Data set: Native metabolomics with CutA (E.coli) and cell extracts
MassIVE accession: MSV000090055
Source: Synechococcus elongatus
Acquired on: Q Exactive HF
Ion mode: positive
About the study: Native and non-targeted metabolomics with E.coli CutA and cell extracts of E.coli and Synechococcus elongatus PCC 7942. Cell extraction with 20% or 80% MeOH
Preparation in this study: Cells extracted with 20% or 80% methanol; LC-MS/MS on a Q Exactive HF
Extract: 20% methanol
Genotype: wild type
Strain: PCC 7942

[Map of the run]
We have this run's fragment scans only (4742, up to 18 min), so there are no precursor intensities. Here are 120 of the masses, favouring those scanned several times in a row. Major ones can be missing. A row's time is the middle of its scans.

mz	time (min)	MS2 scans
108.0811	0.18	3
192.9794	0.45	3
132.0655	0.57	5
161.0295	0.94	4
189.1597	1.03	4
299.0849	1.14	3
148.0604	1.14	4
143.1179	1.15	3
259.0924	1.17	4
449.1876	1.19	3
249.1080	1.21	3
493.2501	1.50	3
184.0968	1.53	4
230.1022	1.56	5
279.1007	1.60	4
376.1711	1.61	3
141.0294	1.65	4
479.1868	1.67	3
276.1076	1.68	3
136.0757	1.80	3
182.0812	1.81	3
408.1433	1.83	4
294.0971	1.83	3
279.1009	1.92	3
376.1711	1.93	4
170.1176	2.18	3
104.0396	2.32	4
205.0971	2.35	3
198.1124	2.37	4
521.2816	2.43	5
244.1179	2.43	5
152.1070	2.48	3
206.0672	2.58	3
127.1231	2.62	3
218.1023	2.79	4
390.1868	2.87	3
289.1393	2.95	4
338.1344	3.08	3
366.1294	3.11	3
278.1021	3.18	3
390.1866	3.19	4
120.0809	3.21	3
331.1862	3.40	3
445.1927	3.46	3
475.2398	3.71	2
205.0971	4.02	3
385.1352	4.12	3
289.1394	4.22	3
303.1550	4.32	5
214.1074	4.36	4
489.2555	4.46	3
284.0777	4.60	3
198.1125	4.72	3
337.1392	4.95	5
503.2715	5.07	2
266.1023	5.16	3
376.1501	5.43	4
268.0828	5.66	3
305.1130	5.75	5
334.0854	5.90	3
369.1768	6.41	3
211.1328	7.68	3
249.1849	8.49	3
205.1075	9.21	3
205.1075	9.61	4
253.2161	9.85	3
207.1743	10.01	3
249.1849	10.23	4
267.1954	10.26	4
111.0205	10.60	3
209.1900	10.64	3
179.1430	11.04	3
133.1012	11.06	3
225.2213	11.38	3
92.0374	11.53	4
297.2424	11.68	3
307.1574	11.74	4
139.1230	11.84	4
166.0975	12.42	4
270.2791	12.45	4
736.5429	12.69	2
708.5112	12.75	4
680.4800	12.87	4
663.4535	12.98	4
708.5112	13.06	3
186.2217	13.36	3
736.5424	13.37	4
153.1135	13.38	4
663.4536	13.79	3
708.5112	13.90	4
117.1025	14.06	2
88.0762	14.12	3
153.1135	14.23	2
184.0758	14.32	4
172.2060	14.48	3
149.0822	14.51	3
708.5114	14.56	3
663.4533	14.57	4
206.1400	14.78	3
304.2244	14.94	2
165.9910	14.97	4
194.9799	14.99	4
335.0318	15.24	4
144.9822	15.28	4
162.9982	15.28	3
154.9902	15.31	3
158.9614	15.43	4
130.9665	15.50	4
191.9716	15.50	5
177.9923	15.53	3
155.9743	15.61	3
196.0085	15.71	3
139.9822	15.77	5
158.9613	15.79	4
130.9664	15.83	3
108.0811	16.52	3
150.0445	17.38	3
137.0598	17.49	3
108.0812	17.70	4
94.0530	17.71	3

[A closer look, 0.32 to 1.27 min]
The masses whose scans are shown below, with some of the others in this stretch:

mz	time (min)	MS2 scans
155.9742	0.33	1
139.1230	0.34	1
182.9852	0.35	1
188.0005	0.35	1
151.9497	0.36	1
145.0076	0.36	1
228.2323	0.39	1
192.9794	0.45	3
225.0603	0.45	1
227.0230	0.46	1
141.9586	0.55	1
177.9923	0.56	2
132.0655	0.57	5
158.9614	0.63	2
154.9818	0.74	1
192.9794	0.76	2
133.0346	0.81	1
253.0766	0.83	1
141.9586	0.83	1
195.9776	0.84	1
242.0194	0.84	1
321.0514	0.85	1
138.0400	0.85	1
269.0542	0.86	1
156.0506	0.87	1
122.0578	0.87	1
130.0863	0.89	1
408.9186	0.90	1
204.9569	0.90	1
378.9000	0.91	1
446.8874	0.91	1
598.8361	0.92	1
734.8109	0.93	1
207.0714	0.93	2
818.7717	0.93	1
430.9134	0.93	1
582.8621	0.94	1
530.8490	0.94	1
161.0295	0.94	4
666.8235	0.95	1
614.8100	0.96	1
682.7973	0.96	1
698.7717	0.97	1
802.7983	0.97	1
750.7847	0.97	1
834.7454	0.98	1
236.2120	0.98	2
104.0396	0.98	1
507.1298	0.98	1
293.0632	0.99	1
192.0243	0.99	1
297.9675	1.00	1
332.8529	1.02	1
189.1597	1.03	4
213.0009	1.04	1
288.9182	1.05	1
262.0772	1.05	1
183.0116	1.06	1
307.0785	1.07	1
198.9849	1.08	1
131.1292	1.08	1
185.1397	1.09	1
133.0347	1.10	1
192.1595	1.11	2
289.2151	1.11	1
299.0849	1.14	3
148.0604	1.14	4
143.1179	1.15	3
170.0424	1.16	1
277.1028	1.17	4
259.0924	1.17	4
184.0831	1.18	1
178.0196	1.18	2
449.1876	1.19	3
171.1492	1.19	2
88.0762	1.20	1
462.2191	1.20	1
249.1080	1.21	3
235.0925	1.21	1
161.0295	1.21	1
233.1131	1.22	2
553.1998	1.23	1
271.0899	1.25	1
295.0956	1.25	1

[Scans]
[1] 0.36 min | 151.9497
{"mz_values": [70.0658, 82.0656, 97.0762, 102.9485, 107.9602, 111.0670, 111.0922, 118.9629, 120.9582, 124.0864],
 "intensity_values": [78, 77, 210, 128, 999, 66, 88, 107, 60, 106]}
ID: Mass differences fit CO2 to 107.9602. No formula scored well. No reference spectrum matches.

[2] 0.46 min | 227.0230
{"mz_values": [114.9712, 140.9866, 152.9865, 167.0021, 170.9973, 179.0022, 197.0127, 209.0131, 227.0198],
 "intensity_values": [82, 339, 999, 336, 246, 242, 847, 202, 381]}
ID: Reads as metal adduct ion.

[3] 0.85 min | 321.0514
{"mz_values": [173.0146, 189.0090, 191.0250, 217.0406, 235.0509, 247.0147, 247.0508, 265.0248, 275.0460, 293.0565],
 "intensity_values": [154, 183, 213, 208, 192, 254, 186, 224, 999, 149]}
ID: Mass differences fit CH2O2 to 275.0460, C2H2O3 to 247.0508, C3H2O3 to 235.0509, C5H8O4 to 189.0090. Ranked ion formulas (unconfirmed): C12H14N2NaO5S+, score 0.21. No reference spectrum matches.

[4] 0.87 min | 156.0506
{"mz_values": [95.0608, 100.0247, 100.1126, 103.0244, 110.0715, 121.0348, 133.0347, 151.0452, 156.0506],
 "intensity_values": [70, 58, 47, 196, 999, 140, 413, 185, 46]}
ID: Likely magnesium adduct ion: MgC5H10NO3+.

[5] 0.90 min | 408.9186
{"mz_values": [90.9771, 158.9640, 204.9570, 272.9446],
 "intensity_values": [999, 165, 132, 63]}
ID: Reads as inorganic or metal-containing ion.

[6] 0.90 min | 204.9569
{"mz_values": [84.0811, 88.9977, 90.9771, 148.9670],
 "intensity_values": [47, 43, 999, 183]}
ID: Reads as inorganic or metal-containing ion.

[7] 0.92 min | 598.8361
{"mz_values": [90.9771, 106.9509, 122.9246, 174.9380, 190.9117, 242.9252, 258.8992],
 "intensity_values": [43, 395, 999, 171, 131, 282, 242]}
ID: Reads as inorganic or metal-containing ion.

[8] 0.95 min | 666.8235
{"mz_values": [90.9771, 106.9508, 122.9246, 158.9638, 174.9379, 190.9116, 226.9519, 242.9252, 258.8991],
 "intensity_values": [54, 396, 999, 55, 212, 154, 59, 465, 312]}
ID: Reads as inorganic or metal-containing ion.

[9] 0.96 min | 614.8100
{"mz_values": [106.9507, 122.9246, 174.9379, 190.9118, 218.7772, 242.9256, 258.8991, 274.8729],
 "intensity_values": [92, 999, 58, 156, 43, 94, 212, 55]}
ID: Reads as inorganic or metal-containing ion.

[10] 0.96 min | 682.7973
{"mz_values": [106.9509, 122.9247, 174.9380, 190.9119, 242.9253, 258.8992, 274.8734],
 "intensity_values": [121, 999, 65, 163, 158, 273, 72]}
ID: Reads as inorganic or metal-containing ion.

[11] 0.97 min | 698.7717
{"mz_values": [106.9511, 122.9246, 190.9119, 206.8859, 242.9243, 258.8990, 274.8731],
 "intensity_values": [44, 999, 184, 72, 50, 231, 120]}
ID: Reads as inorganic or metal-containing ion.

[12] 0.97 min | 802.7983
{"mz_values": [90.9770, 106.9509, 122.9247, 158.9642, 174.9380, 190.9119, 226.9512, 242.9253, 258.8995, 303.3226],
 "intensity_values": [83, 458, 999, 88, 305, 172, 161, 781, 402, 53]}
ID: Likely salt cluster ion: C11H7O18F6Na8K2+.

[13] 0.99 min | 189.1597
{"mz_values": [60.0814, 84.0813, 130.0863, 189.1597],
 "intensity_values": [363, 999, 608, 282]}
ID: The ion is C9H21N2O2+. Likely class: Carboxylic acids and derivatives.
Peak assignments:
  60.0814 = C3H10N+
  84.0813 = C5H10N+
  130.0863 = C6H12NO2+ (loss of C3H9N)
  189.1597 = C9H21N2O2+ precursor

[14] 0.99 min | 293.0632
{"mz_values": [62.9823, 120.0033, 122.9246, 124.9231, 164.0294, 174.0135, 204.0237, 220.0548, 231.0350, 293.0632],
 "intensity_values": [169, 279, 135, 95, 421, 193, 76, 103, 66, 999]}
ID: Ranked ion formulas (unconfirmed): C18H13O2S+, score 0.14. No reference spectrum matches.

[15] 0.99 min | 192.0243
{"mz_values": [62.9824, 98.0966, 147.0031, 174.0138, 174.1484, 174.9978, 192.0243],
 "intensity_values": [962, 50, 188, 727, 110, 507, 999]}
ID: Mass differences fit NH3 to 174.9978, H2O to 174.0138, CH3NO to 147.0031, C5H7NO3 to 62.9824. No formula scored well. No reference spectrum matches.

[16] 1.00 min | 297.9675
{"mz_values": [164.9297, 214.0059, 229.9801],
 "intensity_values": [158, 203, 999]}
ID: Likely salt cluster ion: C6H8NO6Na3K+.

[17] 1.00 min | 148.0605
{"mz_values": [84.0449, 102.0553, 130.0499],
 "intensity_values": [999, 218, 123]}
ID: Level 2: glutamic acid | C5H9NO4 | [M+H]+ | NC(CCC(=O)O)C(=O)O. Class: Carboxylic acids and derivatives.
Peak assignments:
  84.0449 = C4H6NO+ (loss of CH2O2 + H2O)
  102.0553 = C4H8NO2+ (loss of CH2O2)
  130.0499 = C5H8NO3+ (loss of H2O)

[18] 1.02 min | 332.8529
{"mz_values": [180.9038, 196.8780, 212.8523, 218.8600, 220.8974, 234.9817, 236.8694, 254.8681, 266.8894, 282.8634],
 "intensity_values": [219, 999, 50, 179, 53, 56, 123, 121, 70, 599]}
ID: Reads as inorganic or metal-containing ion.

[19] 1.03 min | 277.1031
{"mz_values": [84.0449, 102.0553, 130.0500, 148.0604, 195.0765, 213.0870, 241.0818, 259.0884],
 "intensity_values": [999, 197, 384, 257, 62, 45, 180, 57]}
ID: [M+H]+ of C10H16N2O7: .gamma.-Glutamyl-L-glutamic Acid, NC(CCC(=O)NC(CCC(=O)O)C(=O)O)C(=O)O, or an isomer much like it. Likely class: Carboxylic acids and derivatives.
Peak assignments:
  84.0449 = C4H6NO+
  102.0553 = C4H8NO2+
  130.0500 = C5H8NO3+
  148.0604 = C5H10NO4+
  195.0765 = C9H11N2O3+
  213.0870 = C9H13N2O4+ (loss of CH2O2 + H2O)
  241.0818 = C10H13N2O5+ (loss of 2 H2O)
Structure candidates for C10H16N2O7 [M+H]+, most likely first:
  .gamma.-Glutamyl-L-glutamic Acid, NC(CCC(=O)NC(CCC(=O)O)C(=O)O)C(=O)O: 40%
  Glu-glu, NC(CCC(=O)O)C(=O)NC(CCC(=O)O)C(=O)O: 5%
  something else: 55%

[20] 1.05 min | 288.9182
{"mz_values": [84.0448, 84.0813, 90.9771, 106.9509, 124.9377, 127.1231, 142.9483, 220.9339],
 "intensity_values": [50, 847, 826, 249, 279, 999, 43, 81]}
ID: By mass alone: 84.0813 C5H10N+. Commonly read as 84.0813 (lysine or pipecolate immonium), though other structures fit. No formula scored well. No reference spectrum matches.

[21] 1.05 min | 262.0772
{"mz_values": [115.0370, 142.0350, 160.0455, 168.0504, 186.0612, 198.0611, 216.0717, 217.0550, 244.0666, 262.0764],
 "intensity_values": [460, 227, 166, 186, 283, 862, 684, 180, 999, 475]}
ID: Mass differences fit H2O to 244.0666, CH3NO to 217.0550, CH2O2 to 216.0717, CH2O2 + H2O to 198.0611. No formula scored well. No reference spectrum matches.

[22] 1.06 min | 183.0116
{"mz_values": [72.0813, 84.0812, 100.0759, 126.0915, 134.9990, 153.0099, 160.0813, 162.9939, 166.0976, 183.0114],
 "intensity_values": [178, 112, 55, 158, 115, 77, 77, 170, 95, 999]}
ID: No formula scored well. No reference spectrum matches.

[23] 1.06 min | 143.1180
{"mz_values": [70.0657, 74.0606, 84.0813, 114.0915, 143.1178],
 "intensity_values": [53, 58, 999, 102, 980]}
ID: The ion is C7H15N2O+.
Peak assignments:
  70.0657 = C4H8N+ (loss of C3H7NO)
  74.0606 = C3H8NO+ (loss of C4H7N)
  84.0813 = C5H10N+ (loss of C2H5NO)
  114.0915 = C6H12NO+ (loss of CH3N)
  143.1178 = C7H15N2O+ precursor

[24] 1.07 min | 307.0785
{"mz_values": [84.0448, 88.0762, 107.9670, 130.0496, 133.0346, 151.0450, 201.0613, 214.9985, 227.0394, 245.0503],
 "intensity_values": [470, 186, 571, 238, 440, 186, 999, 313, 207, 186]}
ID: By mass alone: 88.0762 C4H10NO+, 84.0448 C4H6NO+. Commonly read as 84.0448 (glutamate or glutamine fragment), though other structures fit. No formula scored well. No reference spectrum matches.

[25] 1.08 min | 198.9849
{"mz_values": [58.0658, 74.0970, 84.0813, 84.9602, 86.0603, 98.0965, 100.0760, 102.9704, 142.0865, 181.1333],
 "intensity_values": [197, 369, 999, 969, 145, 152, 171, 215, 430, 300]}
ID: No formula scored well. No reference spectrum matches.

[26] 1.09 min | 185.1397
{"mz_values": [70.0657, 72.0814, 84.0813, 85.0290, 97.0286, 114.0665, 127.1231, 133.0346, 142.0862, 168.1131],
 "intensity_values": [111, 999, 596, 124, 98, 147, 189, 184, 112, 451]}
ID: Ion C8H17N4O+, likely [M+H]+ of C8H16N4O; structure open.
Peak assignments:
  70.0657 = C4H8N+
  72.0814 = C4H10N+
  84.0813 = C5H10N+
  114.0665 = C4H8N3O+ (loss of C4H9N)
  127.1231 = C7H15N2+ (loss of CH2N2O)
  168.1131 = C8H14N3O+ (loss of NH3)

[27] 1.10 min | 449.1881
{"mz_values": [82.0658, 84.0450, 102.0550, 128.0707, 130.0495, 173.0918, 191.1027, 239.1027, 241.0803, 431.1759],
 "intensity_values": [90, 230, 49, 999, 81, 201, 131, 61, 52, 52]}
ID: Ion C17H29N4O10+, likely [M+H]+ of C17H28N4O10; structure open. Likely class: Carboxylic acids and derivatives.
Peak assignments:
  82.0658 = C5H8N+
  84.0450 = C4H6NO+
  102.0550 = C4H8NO2+
  128.0707 = C6H10NO2+
  130.0495 = C5H8NO3+
  173.0918 = C7H13N2O3+
  191.1027 = C7H15N2O4+
  239.1027 = C11H15N2O4+
Structure candidates for C17H28N4O10 [M+H]+, most likely first:
  NC(CCCC(NC(=O)CCC(NC(=O)C(N)CCC(=O)O)C(=O)O)C(=O)O)C(=O)O (in silico): 11%
  NC(CCCC(NC(=O)CCC(NC(=O)CCC(N)C(=O)O)C(=O)O)C(=O)O)C(=O)O (in silico): 7%
  something else: 82%

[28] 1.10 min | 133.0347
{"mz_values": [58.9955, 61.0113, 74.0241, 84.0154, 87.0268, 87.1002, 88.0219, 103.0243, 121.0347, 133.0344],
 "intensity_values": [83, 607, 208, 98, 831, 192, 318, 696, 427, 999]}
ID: Mass differences fit CH2O to 103.0243. No formula scored well. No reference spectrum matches.

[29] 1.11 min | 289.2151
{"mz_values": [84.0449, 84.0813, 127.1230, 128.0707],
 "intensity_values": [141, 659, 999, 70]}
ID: By mass alone: 127.1230 C7H15N2+, 84.0813 C5H10N+, 84.0449 C4H6NO+. Commonly read as 84.0813 (lysine or pipecolate immonium), though other structures fit. No formula scored well. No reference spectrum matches.

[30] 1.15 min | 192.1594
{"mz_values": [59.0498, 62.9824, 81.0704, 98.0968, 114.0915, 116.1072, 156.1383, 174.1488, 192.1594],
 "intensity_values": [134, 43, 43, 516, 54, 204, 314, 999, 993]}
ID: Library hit: Triisopropanolamine; C9H21NO3; [M+H]+; CC(O)CN(CC(C)O)CC(C)O.
Peak assignments:
  59.0498 = C3H7O+
  81.0704 = C6H9+
  98.0968 = C6H12N+
  114.0915 = C6H12NO+
  116.1072 = C6H14NO+ (loss of C3H8O2)
  156.1383 = C9H18NO+ (loss of 2 H2O)
  174.1488 = C9H20NO2+ (loss of H2O)
  192.1594 = C9H22NO3+ precursor

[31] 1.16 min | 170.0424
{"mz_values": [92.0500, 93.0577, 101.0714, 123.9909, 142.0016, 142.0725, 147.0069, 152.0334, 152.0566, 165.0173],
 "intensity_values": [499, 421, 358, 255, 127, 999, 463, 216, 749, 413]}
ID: Elutes with scan 17, and the two masses fit one molecule, C5H9NO4, as [M+H]+ there and [M+Na]+ here. So this ion is probably C5H9NNaO4+.

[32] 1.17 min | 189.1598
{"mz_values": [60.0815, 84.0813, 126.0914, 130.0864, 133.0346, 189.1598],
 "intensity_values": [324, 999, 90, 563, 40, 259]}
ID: The ion is C9H21N2O2+. Likely class: Carboxylic acids and derivatives.
Peak assignments:
  60.0815 = C3H10N+
  84.0813 = C5H10N+
  126.0914 = C7H12NO+
  130.0864 = C6H12NO2+ (loss of C3H9N)
  189.1598 = C9H21N2O2+ precursor

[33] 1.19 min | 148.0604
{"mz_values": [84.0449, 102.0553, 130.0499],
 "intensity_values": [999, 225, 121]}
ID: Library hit: glutamic acid; C5H9NO4; [M+H]+; NC(CCC(=O)O)C(=O)O. Class: Organic acids and derivatives / Carboxylic acids and derivatives.
Peak assignments:
  84.0449 = C4H6NO+ (loss of CH2O2 + H2O)
  102.0553 = C4H8NO2+ (loss of CH2O2)
  130.0499 = C5H8NO3+ (loss of H2O)

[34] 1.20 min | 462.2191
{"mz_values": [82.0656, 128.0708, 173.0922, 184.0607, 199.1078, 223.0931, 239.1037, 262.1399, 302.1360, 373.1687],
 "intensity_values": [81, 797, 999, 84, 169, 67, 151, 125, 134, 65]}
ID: [M+H]+ of C18H31N5O9; a weak lead is Ala-gamma-Glu-meso-Dap-Ala, CC(N)C(=O)NC(CCC(=O)NC(CCCC(N)C(=O)O)C(=O)NC(C)C(=O)O)C(=O)O or something close to it. Likely class: Carboxylic acids and derivatives.
Peak assignments:
  82.0656 = C5H8N+
  128.0708 = C6H10NO2+
  173.0922 = C7H13N2O3+
  184.0607 = C8H10NO4+
  199.1078 = C9H15N2O3+
  223.0931 = C7H15N2O6+
  239.1037 = C11H15N2O4+
  262.1399 = C10H20N3O5+

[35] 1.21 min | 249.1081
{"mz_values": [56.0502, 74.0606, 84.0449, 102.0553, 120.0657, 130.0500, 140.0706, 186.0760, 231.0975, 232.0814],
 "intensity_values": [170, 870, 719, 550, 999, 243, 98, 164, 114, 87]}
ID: [M+H]+ of C9H16N2O6, probably gamma-glutamylthreonine, CC(O)C(NC(=O)CCC(N)C(=O)O)C(=O)O. Likely class: Carboxylic acids and derivatives.
Peak assignments:
  56.0502 = C3H6N+
  74.0606 = C3H8NO+
  84.0449 = C4H6NO+
  102.0553 = C4H8NO2+
  120.0657 = C4H10NO3+
  130.0500 = C5H8NO3+
  140.0706 = C7H10NO2+
  186.0760 = C8H12NO4+ (loss of CH5NO2)
  231.0975 = C9H15N2O5+ (loss of H2O)
  232.0814 = C9H14NO6+ (loss of NH3)
Structure candidates for C9H16N2O6 [M+H]+, most likely first:
  gamma-glutamylthreonine, CC(O)C(NC(=O)CCC(N)C(=O)O)C(=O)O: 77%
  something else: 23%

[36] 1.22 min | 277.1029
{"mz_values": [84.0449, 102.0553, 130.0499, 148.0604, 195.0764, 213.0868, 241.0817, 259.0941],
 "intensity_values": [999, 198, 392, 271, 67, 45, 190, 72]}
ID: [M+H]+ of C10H16N2O7: .gamma.-Glutamyl-L-glutamic Acid, NC(CCC(=O)NC(CCC(=O)O)C(=O)O)C(=O)O, or an isomer much like it. Likely class: Carboxylic acids and derivatives.
Peak assignments:
  84.0449 = C4H6NO+
  102.0553 = C4H8NO2+
  130.0499 = C5H8NO3+
  148.0604 = C5H10NO4+
  195.0764 = C9H11N2O3+
  213.0868 = C9H13N2O4+ (loss of CH2O2 + H2O)
  241.0817 = C10H13N2O5+ (loss of 2 H2O)
Structure candidates for C10H16N2O7 [M+H]+, most likely first:
  .gamma.-Glutamyl-L-glutamic Acid, NC(CCC(=O)NC(CCC(=O)O)C(=O)O)C(=O)O: 40%
  Glu-glu, NC(CCC(=O)O)C(=O)NC(CCC(=O)O)C(=O)O: 5%
  something else: 55%

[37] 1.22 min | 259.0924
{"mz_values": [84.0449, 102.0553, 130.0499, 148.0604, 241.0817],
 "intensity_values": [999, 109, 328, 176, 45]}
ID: The ion is C10H15N2O6+. Likely class: Carboxylic acids and derivatives.
Peak assignments:
  84.0449 = C4H6NO+
  102.0553 = C4H8NO2+
  130.0499 = C5H8NO3+
  148.0604 = C5H10NO4+
  241.0817 = C10H13N2O5+ (loss of H2O)

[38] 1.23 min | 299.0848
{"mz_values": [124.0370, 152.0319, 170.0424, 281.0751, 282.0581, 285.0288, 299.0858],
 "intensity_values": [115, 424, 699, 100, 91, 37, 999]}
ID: The ion is C10H16N2NaO7+. Likely class: Carboxylic acids and derivatives.
Peak assignments:
  124.0370 = C4H7NNaO2+
  152.0319 = C5H7NNaO3+
  170.0424 = C5H9NNaO4+
  281.0751 = C10H14N2NaO6+ (loss of H2O)
  282.0581 = C10H13NNaO7+ (loss of NH3)
  299.0858 = C10H16N2NaO7+ precursor

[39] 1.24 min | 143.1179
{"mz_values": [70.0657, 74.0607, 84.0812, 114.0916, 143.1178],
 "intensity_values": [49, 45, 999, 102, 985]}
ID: The ion is C7H15N2O+.
Peak assignments:
  70.0657 = C4H8N+ (loss of C3H7NO)
  74.0607 = C3H8NO+ (loss of C4H7N)
  84.0812 = C5H10N+ (loss of C2H5NO)
  114.0916 = C6H12NO+ (loss of CH3N)
  143.1178 = C7H15N2O+ precursor

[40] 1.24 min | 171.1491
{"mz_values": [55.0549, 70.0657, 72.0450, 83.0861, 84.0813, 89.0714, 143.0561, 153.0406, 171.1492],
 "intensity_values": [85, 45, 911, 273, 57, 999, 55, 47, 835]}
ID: Ion C9H19N2O+, likely [M+H]+ of C9H18N2O; structure open.
Peak assignments:
  55.0549 = C4H7+
  70.0657 = C4H8N+
  72.0450 = C3H6NO+ (loss of C6H13N)
  83.0861 = C6H11+ (loss of C3H8N2O)
  84.0813 = C5H10N+ (loss of C4H9NO)
  89.0714 = C3H9N2O+ (loss of C6H10)
  171.1492 = C9H19N2O+ precursor
Structure candidates for C9H18N2O [M+H]+, most likely first:
  3-Cyclohexyl-1,1-dimethylurea, CN(C)C(=O)NC1CCCCC1: 28%
  something else: 72%

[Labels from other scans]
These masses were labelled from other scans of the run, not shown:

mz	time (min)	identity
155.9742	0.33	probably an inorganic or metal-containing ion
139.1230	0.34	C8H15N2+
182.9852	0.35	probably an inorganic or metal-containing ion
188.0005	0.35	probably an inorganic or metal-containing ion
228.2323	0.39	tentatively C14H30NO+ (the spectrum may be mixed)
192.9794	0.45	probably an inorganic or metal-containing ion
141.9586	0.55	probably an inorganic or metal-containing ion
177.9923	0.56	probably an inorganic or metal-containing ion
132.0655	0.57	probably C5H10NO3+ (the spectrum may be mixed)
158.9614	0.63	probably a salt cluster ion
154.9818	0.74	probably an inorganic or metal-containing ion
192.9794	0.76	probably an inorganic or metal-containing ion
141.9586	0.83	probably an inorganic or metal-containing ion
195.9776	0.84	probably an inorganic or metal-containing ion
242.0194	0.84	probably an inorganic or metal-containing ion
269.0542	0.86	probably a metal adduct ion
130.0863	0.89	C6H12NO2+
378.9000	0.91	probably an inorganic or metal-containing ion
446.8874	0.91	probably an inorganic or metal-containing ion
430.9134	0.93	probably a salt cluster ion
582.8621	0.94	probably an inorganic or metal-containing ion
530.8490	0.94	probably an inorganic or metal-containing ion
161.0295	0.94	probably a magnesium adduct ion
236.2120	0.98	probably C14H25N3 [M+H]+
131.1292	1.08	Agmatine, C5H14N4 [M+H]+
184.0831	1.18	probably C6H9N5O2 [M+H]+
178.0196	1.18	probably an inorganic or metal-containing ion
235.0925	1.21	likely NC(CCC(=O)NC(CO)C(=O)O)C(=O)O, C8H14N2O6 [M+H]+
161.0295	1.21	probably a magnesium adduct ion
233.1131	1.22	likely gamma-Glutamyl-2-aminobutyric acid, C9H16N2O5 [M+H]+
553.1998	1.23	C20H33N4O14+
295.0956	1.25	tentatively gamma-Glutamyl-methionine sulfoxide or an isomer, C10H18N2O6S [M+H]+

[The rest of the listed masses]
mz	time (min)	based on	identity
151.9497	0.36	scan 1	unlabelled
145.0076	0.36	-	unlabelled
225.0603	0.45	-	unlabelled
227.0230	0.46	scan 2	probably a metal adduct ion
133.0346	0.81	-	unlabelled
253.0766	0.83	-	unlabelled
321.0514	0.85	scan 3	unlabelled
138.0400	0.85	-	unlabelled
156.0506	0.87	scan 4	probably a magnesium adduct ion
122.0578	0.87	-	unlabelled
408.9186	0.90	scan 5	probably an inorganic or metal-containing ion
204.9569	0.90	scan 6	probably an inorganic or metal-containing ion
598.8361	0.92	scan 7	probably an inorganic or metal-containing ion
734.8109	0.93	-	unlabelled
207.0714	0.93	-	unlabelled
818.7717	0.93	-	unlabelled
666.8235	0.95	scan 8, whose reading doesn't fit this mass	unlabelled
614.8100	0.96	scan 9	probably an inorganic or metal-containing ion
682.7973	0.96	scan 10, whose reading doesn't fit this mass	unlabelled
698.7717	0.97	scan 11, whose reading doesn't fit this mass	unlabelled
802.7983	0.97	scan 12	probably a salt cluster ion
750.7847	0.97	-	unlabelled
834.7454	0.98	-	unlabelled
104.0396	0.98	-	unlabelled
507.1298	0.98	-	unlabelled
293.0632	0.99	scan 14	unlabelled
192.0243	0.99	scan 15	unlabelled
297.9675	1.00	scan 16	probably a salt cluster ion
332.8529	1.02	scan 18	probably an inorganic or metal-containing ion
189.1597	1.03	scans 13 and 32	C9H21N2O2+
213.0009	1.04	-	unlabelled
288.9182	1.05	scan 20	unlabelled
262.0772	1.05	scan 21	unlabelled
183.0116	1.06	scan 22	unlabelled
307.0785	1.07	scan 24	unlabelled
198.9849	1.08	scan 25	unlabelled
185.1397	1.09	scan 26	probably C8H16N4O [M+H]+
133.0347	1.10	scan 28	unlabelled
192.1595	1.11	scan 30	putatively Triisopropanolamine, C9H21NO3 [M+H]+, usually a lab contaminant
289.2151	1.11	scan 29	unlabelled
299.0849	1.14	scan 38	C10H16N2NaO7+
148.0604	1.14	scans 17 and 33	putatively glutamic acid, C5H9NO4 [M+H]+
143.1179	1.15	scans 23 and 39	C7H15N2O+
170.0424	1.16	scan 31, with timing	probably [M+Na]+ of the molecule that gives 148.0604 (putatively glutamic acid)
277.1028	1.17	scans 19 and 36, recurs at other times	.gamma.-Glutamyl-L-glutamic Acid or an isomer, C10H16N2O7 [M+H]+ (perhaps background, or a peak's tail)
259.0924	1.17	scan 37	C10H15N2O6+
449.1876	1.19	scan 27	probably C17H28N4O10 [M+H]+
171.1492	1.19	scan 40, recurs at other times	probably C9H18N2O [M+H]+ (perhaps background, or a peak's tail)
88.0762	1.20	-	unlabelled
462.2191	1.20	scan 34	tentatively Ala-gamma-Glu-meso-Dap-Ala or an isomer, C18H31N5O9 [M+H]+
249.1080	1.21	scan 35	likely gamma-glutamylthreonine, C9H16N2O6 [M+H]+
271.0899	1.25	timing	probably [M+Na]+ of the molecule that gives 249.1080 (likely gamma-glutamylthreonine)

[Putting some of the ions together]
- At 1.14 min, 2 masses probably come from one molecule, putatively glutamic acid (C5H9NO4): 148.0604 [M+H]+ and 170.0424 [M+Na]+.
- At 1.21 min, 2 masses probably come from one molecule, likely gamma-glutamylthreonine (C9H16N2O6): 249.1080 [M+H]+ and 271.0899 [M+Na]+.